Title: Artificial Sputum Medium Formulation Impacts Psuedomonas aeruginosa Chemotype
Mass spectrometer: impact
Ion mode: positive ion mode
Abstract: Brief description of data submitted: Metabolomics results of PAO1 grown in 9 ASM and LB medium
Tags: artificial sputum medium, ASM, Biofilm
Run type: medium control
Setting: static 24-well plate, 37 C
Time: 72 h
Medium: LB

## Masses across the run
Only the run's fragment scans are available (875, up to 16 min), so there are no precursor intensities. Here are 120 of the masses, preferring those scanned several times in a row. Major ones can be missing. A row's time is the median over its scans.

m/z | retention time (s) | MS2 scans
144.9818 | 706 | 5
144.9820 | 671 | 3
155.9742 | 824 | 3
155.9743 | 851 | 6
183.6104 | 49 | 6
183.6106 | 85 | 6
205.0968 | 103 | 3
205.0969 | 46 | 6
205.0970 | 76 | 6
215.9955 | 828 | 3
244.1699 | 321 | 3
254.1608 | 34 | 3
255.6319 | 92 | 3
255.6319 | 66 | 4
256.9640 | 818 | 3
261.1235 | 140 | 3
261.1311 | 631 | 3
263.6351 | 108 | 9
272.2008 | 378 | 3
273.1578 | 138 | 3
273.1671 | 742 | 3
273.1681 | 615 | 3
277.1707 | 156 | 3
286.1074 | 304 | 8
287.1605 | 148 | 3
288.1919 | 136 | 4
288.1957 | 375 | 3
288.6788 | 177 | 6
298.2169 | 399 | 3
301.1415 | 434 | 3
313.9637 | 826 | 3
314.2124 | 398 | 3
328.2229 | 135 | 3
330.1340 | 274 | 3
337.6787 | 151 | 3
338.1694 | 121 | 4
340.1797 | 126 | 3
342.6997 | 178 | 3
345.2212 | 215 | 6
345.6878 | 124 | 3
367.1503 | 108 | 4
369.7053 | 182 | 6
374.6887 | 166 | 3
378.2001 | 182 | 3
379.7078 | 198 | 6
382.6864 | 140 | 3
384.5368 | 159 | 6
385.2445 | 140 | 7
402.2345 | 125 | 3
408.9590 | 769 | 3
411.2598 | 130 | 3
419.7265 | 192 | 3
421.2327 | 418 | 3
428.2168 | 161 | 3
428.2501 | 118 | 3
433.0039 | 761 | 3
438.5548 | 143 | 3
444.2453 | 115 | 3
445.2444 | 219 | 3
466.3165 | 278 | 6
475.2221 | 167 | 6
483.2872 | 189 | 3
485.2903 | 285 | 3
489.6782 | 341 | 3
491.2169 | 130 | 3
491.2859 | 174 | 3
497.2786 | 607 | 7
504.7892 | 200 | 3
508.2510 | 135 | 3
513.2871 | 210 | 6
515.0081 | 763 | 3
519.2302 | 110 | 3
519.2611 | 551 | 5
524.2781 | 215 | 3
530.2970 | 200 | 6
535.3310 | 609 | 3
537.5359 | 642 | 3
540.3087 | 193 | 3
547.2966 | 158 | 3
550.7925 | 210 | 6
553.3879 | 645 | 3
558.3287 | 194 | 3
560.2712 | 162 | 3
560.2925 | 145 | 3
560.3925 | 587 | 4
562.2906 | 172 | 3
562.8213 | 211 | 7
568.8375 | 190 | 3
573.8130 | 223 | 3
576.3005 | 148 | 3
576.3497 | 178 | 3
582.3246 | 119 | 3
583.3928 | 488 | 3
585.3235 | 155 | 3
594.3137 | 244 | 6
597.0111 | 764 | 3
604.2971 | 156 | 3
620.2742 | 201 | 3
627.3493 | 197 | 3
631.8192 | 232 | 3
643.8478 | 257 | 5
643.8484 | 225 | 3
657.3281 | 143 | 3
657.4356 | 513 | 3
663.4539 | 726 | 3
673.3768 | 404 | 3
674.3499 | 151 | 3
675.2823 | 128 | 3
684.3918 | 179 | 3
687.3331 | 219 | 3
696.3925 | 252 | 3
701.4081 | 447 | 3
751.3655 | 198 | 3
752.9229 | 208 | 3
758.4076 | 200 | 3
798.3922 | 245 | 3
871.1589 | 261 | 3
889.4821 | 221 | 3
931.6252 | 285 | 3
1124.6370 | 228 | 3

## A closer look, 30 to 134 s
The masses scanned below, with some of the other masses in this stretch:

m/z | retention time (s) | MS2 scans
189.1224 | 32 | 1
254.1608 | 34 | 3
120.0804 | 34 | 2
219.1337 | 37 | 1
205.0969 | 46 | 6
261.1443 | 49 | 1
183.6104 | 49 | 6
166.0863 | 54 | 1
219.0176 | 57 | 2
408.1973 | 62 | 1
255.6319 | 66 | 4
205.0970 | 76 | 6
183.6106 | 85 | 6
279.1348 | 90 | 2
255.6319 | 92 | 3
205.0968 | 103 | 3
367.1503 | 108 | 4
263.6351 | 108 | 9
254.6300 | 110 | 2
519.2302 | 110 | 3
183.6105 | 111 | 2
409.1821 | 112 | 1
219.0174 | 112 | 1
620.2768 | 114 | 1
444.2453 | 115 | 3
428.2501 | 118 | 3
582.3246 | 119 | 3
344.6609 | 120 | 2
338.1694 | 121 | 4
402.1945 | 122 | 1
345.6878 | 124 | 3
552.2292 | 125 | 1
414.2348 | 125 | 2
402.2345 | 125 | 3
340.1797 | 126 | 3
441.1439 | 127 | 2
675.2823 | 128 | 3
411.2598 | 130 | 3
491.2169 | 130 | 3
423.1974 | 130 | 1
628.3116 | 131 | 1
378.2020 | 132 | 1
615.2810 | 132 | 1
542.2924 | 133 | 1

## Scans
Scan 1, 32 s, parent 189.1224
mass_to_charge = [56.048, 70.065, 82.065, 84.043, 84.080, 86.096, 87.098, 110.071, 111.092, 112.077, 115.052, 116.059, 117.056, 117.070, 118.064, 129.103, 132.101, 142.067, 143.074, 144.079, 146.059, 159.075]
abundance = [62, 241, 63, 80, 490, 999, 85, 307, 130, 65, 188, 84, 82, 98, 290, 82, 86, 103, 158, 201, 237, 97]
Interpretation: Likely formula C8H16N2O3 ([M+H]+, ion C8H17N2O3+).
Annotated peaks: 70.065 = C4H8N+; 82.065 = C5H8N+; 84.043 = C4H6NO+; 84.080 = C5H10N+; 86.096 = C5H12N+; 111.092 = C6H11N2+; 117.056 = C5H9O3+; 118.064 = C8H8N+; 129.103 = C6H13N2O+; 132.101 = C6H14NO2+; 159.075 = C6H11N2O3+

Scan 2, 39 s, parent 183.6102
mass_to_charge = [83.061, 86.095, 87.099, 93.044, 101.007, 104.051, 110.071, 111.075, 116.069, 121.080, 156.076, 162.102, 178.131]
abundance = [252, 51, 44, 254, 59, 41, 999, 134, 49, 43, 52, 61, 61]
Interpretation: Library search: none. No confident formula.

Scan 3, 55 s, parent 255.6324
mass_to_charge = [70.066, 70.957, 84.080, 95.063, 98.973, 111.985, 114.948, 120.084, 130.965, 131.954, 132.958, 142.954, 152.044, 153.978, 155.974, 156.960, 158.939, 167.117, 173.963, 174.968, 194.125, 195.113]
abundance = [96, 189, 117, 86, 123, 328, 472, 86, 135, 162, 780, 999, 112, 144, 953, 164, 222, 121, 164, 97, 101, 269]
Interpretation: Likely inorganic or metal-containing ion.

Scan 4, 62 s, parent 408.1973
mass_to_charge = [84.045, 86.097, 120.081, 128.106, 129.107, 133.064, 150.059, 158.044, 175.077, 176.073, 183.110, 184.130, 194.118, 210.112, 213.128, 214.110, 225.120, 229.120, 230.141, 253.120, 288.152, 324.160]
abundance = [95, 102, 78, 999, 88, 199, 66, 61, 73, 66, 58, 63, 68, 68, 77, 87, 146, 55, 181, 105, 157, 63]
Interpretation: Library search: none. No confident formula. Small ions: 120.081 C8H10N+, 86.097 C5H12N+, 84.045 C4H6NO+.

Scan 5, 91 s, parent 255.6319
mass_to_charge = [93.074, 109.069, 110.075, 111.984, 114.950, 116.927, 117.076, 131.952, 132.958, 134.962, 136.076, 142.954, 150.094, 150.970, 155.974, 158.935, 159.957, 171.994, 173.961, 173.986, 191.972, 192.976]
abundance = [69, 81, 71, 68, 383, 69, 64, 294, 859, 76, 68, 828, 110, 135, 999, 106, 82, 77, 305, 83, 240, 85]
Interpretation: Likely inorganic or metal-containing ion.

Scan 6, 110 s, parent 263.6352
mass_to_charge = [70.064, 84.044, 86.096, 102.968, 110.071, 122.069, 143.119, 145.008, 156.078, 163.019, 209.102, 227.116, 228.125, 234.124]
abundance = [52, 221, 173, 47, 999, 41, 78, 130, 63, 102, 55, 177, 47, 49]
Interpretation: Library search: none. No confident formula.

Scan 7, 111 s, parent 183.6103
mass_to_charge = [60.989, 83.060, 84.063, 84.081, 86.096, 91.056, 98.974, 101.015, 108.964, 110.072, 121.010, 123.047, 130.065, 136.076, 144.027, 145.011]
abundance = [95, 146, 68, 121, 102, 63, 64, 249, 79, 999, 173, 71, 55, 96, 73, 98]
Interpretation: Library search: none. No confident formula.

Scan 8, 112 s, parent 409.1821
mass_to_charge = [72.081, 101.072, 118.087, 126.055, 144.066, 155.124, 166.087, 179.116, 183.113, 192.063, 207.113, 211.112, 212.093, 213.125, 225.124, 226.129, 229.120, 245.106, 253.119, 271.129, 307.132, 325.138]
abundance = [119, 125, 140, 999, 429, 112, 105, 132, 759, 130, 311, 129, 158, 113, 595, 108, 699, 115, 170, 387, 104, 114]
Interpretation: Likely formula C16H28N2O10 ([M+H]+, ion C16H29N2O10+). A better scan would help confirm this.
Annotated peaks: 72.081 = C4H10N+; 118.087 = C5H12NO2+; 126.055 = C6H8NO2+; 144.066 = C6H10NO3+; 166.087 = C9H12NO2+; 183.113 = C9H15N2O2+; 207.113 = C11H15N2O2+; 211.112 = C15H15O+; 225.124 = C11H17N2O3+; 271.129 = C12H19N2O5+; 325.138 = C15H21N2O6+

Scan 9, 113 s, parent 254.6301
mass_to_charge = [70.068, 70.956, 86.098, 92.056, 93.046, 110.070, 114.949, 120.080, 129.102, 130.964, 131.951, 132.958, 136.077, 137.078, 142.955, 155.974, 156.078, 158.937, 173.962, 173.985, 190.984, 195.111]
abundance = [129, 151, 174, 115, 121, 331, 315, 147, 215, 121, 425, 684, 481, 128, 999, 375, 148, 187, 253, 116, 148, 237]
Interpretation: Likely inorganic or metal-containing ion. A better scan would help confirm this.

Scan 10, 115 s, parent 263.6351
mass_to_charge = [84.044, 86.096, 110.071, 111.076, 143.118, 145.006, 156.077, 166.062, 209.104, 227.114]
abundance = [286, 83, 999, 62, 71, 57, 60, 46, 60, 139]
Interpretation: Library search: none. No confident formula.

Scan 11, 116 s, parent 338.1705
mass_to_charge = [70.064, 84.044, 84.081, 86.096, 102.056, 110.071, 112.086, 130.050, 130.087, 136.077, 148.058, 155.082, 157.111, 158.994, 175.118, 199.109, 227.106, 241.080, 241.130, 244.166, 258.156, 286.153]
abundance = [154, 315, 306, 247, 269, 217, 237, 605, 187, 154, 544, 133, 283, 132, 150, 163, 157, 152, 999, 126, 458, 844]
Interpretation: Ion formula probably C14H25N3NaO5+. This ion alone may not settle the call.
Annotated peaks: 70.064 = C4H8N+; 84.044 = C4H6NO+; 84.081 = C5H10N+; 86.096 = C5H12N+; 110.071 = C5H8N3+; 112.086 = C5H10N3+; 130.050 = C5H8NO3+; 130.087 = C6H12NO2+; 199.109 = C12H16NaO+; 244.166 = C11H22N3O3+; 258.156 = C13H21N3NaO+

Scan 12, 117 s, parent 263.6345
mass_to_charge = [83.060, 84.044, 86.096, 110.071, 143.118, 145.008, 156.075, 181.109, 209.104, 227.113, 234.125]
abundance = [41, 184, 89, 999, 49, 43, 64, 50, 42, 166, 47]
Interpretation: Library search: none. No confident formula.

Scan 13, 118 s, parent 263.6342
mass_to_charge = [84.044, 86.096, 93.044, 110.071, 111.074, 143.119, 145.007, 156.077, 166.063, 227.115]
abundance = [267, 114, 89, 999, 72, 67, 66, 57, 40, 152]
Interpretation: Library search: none. No confident formula.

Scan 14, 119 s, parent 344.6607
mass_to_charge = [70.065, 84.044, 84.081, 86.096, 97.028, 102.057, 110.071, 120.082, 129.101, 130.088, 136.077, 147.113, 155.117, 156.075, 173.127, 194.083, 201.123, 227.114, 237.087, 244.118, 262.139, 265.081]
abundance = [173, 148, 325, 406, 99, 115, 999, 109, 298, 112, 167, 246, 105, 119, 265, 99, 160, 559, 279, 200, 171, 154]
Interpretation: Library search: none. No confident formula. Small ions: 136.077 C8H10NO+, 120.082 C8H10N+, 86.096 C5H12N+, 84.081 C5H10N+, 84.044 C4H6NO+, 70.065 C4H8N+. Often a marker: 136.077 (tyrosine immonium), 86.096 (leucine or isoleucine immonium), 84.081 (lysine or pipecolate immonium); isomers are possible.

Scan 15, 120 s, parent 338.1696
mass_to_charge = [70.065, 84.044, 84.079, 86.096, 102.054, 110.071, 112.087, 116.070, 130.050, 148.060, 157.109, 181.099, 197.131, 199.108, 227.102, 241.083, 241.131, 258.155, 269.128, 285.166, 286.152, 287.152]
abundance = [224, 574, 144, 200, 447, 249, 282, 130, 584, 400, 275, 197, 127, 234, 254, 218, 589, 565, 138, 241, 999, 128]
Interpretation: Ion formula probably C14H25N3NaO5+. This ion alone may not settle the call.
Annotated peaks: 70.065 = C4H8N+; 84.044 = C4H6NO+; 84.079 = C5H10N+; 86.096 = C5H12N+; 102.054 = C4H8NO2+; 110.071 = C5H8N3+; 112.087 = C5H10N3+; 116.070 = C5H10NO2+; 130.050 = C5H8NO3+; 148.060 = C5H10NO4+

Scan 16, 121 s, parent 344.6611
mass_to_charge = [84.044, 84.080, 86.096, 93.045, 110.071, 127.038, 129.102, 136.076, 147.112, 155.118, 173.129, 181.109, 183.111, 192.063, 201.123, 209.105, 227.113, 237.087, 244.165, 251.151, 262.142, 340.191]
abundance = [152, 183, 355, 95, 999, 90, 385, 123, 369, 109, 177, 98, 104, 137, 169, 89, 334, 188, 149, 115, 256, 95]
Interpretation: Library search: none. No confident formula. Small ions: 86.096 C5H12N+, 84.080 C5H10N+, 84.044 C4H6NO+. Often a marker: 86.096 (leucine or isoleucine immonium), 84.080 (lysine or pipecolate immonium), 84.044 (glutamate or glutamine fragment); isomers are possible.

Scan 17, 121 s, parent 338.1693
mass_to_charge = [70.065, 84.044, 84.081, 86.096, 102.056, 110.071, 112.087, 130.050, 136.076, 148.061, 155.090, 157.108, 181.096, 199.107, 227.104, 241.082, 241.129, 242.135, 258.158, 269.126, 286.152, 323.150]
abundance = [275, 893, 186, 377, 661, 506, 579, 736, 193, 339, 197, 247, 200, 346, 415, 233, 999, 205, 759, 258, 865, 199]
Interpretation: Ion formula probably C14H25N3NaO5+. This ion alone may not settle the call.
Annotated peaks: 70.065 = C4H8N+; 84.044 = C4H6NO+; 84.081 = C5H10N+; 86.096 = C5H12N+; 102.056 = C4H8NO2+; 110.071 = C5H8N3+; 112.087 = C5H10N3+; 130.050 = C5H8NO3+; 136.076 = C8H10NO+; 148.061 = C5H10NO4+; 181.096 = C9H13N2O2+; 199.107 = C9H15N2O3+; 242.135 = C10H21NNaO4+; 258.158 = C13H21N3NaO+

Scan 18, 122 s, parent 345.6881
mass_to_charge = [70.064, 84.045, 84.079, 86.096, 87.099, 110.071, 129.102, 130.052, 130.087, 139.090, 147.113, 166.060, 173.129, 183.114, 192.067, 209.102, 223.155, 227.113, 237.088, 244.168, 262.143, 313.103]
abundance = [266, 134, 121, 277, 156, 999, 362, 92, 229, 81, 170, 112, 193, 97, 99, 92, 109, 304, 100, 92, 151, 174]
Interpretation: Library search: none. No confident formula. Small ions: 130.087 C6H12NO2+, 86.096 C5H12N+, 84.079 C5H10N+, 84.045 C4H6NO+, 70.064 C4H8N+. Often a marker: 86.096 (leucine or isoleucine immonium), 70.064 (proline immonium); isomers are possible.

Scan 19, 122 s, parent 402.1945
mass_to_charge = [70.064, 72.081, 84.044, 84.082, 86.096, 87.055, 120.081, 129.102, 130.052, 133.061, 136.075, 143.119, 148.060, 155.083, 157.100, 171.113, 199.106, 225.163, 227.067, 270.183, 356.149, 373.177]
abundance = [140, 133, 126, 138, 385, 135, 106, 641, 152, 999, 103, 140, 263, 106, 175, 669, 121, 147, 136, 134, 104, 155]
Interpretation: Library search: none. No confident formula. Small ions: 120.081 C8H10N+, 87.055 C3H7N2O+, 86.096 C5H12N+, 84.082 C5H10N+, 84.044 C4H6NO+, 72.081 C4H10N+, 70.064 C4H8N+. Often a marker: 86.096 (leucine or isoleucine immonium); isomers are possible.

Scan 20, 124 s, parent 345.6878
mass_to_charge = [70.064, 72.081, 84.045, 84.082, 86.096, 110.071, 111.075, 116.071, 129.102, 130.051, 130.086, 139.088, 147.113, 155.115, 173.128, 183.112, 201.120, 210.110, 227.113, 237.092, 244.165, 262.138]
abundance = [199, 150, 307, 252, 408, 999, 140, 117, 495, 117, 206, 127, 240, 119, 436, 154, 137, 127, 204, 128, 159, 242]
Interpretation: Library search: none. No confident formula. Small ions: 116.071 C5H10NO2+, 86.096 C5H12N+, 84.082 C5H10N+, 84.045 C4H6NO+, 72.081 C4H10N+, 70.064 C4H8N+. Often a marker: 86.096 (leucine or isoleucine immonium), 84.082 (lysine or pipecolate immonium), 84.045 (glutamate or glutamine fragment); isomers are possible.

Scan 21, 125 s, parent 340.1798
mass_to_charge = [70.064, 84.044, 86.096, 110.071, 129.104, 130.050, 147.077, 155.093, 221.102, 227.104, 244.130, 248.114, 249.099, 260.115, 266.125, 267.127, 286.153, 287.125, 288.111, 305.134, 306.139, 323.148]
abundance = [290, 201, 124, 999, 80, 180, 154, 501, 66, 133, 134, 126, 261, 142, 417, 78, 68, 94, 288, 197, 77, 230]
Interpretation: Likely metal adduct ion.

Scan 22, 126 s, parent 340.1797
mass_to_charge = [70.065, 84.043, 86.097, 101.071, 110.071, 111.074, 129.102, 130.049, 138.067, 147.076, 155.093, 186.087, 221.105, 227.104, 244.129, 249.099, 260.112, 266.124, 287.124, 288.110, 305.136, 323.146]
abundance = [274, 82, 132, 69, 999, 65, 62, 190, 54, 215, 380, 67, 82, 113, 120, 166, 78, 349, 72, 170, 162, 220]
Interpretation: Likely metal adduct ion.

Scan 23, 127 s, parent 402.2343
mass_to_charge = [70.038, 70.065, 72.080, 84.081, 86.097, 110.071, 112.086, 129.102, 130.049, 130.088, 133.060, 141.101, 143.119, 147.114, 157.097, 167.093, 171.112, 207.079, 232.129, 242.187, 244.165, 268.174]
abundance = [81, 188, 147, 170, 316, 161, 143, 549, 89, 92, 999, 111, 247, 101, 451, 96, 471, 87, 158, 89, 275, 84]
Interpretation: Likely formula C17H31N5O6 ([M+H]+, ion C17H32N5O6+). A better scan would help confirm this.
Annotated peaks: 70.065 = C4H8N+; 72.080 = C4H10N+; 84.081 = C5H10N+; 86.097 = C5H12N+; 110.071 = C5H8N3+; 112.086 = C5H10N3+; 129.102 = C6H13N2O+; 130.049 = C5H8NO3+; 133.060 = C4H9N2O3+; 143.119 = C7H15N2O+; 147.114 = C6H15N2O2+; 157.097 = C7H13N2O2+; 167.093 = C7H11N4O+; 171.112 = C8H15N2O2+; 232.129 = C9H18N3O4+; 242.187 = C12H24N3O2+; 244.165 = C11H22N3O3+

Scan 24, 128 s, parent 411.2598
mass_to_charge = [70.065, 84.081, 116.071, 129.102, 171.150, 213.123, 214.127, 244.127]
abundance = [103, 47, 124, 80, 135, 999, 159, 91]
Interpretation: [M+H]+ of C20H34N4O5; probably CC(C)C(N)C(=O)NC(C(=O)N1CCCC1C(=O)N1CCCC1C(=O)O)C(C)C or a near isomer. Likely class: Polypeptides.
Annotated peaks: 70.065 = C4H8N+; 84.081 = C5H10N+; 116.071 = C5H10NO2+; 129.102 = C6H13N2O+; 171.150 = C9H19N2O+; 213.123 = C10H17N2O3+

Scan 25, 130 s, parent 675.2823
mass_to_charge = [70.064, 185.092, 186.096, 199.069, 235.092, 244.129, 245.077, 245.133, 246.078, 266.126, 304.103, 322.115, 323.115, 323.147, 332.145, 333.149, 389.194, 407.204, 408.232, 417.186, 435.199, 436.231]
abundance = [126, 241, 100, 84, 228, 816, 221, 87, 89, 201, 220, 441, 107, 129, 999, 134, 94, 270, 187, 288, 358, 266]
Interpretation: Likely formula C27H42N6O14 ([M+H]+, ion C27H43N6O14+). Likely class: Polypeptides. A better scan would help confirm this.
Annotated peaks: 70.064 = C4H8N+; 185.092 = C8H13N2O3+; 244.129 = C10H18N3O4+; 408.232 = C17H34N3O8+

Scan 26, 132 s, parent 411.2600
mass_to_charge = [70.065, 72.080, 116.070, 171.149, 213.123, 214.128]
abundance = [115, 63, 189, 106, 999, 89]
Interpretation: [M+H]+ of C20H34N4O5; probably CC(C)C(N)C(=O)NC(C(=O)N1CCCC1C(=O)N1CCCC1C(=O)O)C(C)C or a near isomer. Likely class: Polypeptides.
Annotated peaks: 70.065 = C4H8N+; 72.080 = C4H10N+; 116.070 = C5H10NO2+; 171.149 = C9H19N2O+; 213.123 = C10H17N2O3+

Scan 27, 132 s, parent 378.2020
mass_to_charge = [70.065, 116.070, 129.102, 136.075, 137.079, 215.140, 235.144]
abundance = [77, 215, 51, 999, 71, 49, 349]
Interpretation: [M+H]+ of C19H27N3O5; probably Tyr-Val-Pro, CC(C)C(NC(=O)C(N)Cc1ccc(O)cc1)C(=O)N1CCCC1C(=O)O or a near isomer. Likely class: Carboxylic acids and derivatives.
Annotated peaks: 70.065 = C4H8N+; 116.070 = C5H10NO2+; 129.102 = C6H13N2O+; 136.075 = C8H10NO+; 215.140 = C10H19N2O3+; 235.144 = C13H19N2O2+

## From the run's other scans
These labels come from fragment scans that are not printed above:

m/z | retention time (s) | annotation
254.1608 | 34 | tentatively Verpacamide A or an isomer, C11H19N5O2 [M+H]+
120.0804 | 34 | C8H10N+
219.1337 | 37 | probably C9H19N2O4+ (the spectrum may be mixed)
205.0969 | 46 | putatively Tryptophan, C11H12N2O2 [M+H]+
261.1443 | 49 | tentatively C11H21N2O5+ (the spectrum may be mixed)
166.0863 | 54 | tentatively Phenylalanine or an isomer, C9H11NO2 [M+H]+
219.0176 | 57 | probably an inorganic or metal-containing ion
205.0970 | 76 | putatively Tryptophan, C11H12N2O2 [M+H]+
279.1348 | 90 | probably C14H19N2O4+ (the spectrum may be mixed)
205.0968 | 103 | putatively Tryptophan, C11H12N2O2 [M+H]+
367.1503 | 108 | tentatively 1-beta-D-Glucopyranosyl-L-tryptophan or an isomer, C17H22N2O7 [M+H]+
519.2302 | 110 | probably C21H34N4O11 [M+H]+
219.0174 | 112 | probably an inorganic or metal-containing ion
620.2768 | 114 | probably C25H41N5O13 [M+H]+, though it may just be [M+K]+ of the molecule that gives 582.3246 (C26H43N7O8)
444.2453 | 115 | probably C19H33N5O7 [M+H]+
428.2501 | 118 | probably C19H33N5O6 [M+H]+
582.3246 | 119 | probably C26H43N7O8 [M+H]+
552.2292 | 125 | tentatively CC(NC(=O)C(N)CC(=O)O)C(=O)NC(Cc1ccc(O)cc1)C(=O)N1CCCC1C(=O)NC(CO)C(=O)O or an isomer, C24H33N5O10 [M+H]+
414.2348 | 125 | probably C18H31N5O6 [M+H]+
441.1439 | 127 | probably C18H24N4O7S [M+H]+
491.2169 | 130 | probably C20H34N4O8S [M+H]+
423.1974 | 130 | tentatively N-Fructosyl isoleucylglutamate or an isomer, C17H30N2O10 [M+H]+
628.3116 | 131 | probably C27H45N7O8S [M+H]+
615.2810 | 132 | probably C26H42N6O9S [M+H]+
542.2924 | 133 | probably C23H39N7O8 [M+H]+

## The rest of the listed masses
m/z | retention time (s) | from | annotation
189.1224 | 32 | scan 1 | probably C8H16N2O3 [M+H]+
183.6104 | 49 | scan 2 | not assigned
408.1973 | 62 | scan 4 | not assigned
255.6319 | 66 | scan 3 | probably an inorganic or metal-containing ion
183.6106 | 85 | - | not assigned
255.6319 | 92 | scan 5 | probably an inorganic or metal-containing ion
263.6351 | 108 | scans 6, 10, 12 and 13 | not assigned
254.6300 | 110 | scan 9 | probably an inorganic or metal-containing ion
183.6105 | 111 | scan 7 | not assigned
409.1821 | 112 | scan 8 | probably C16H28N2O10 [M+H]+
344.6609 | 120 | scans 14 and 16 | not assigned
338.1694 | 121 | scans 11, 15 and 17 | tentatively C14H25N3NaO5+
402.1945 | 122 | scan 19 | not assigned
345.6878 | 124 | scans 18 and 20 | not assigned
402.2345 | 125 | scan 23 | probably C17H31N5O6 [M+H]+
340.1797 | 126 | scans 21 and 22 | probably a metal adduct ion
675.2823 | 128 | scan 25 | probably C27H42N6O14 [M+H]+
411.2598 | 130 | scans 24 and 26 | likely CC(C)C(N)C(=O)NC(C(=O)N1CCCC1C(=O)N1CCCC1C(=O)O)C(C)C or an isomer, C20H34N4O5 [M+H]+
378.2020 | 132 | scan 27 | likely Tyr-Val-Pro or an isomer, C19H27N3O5 [M+H]+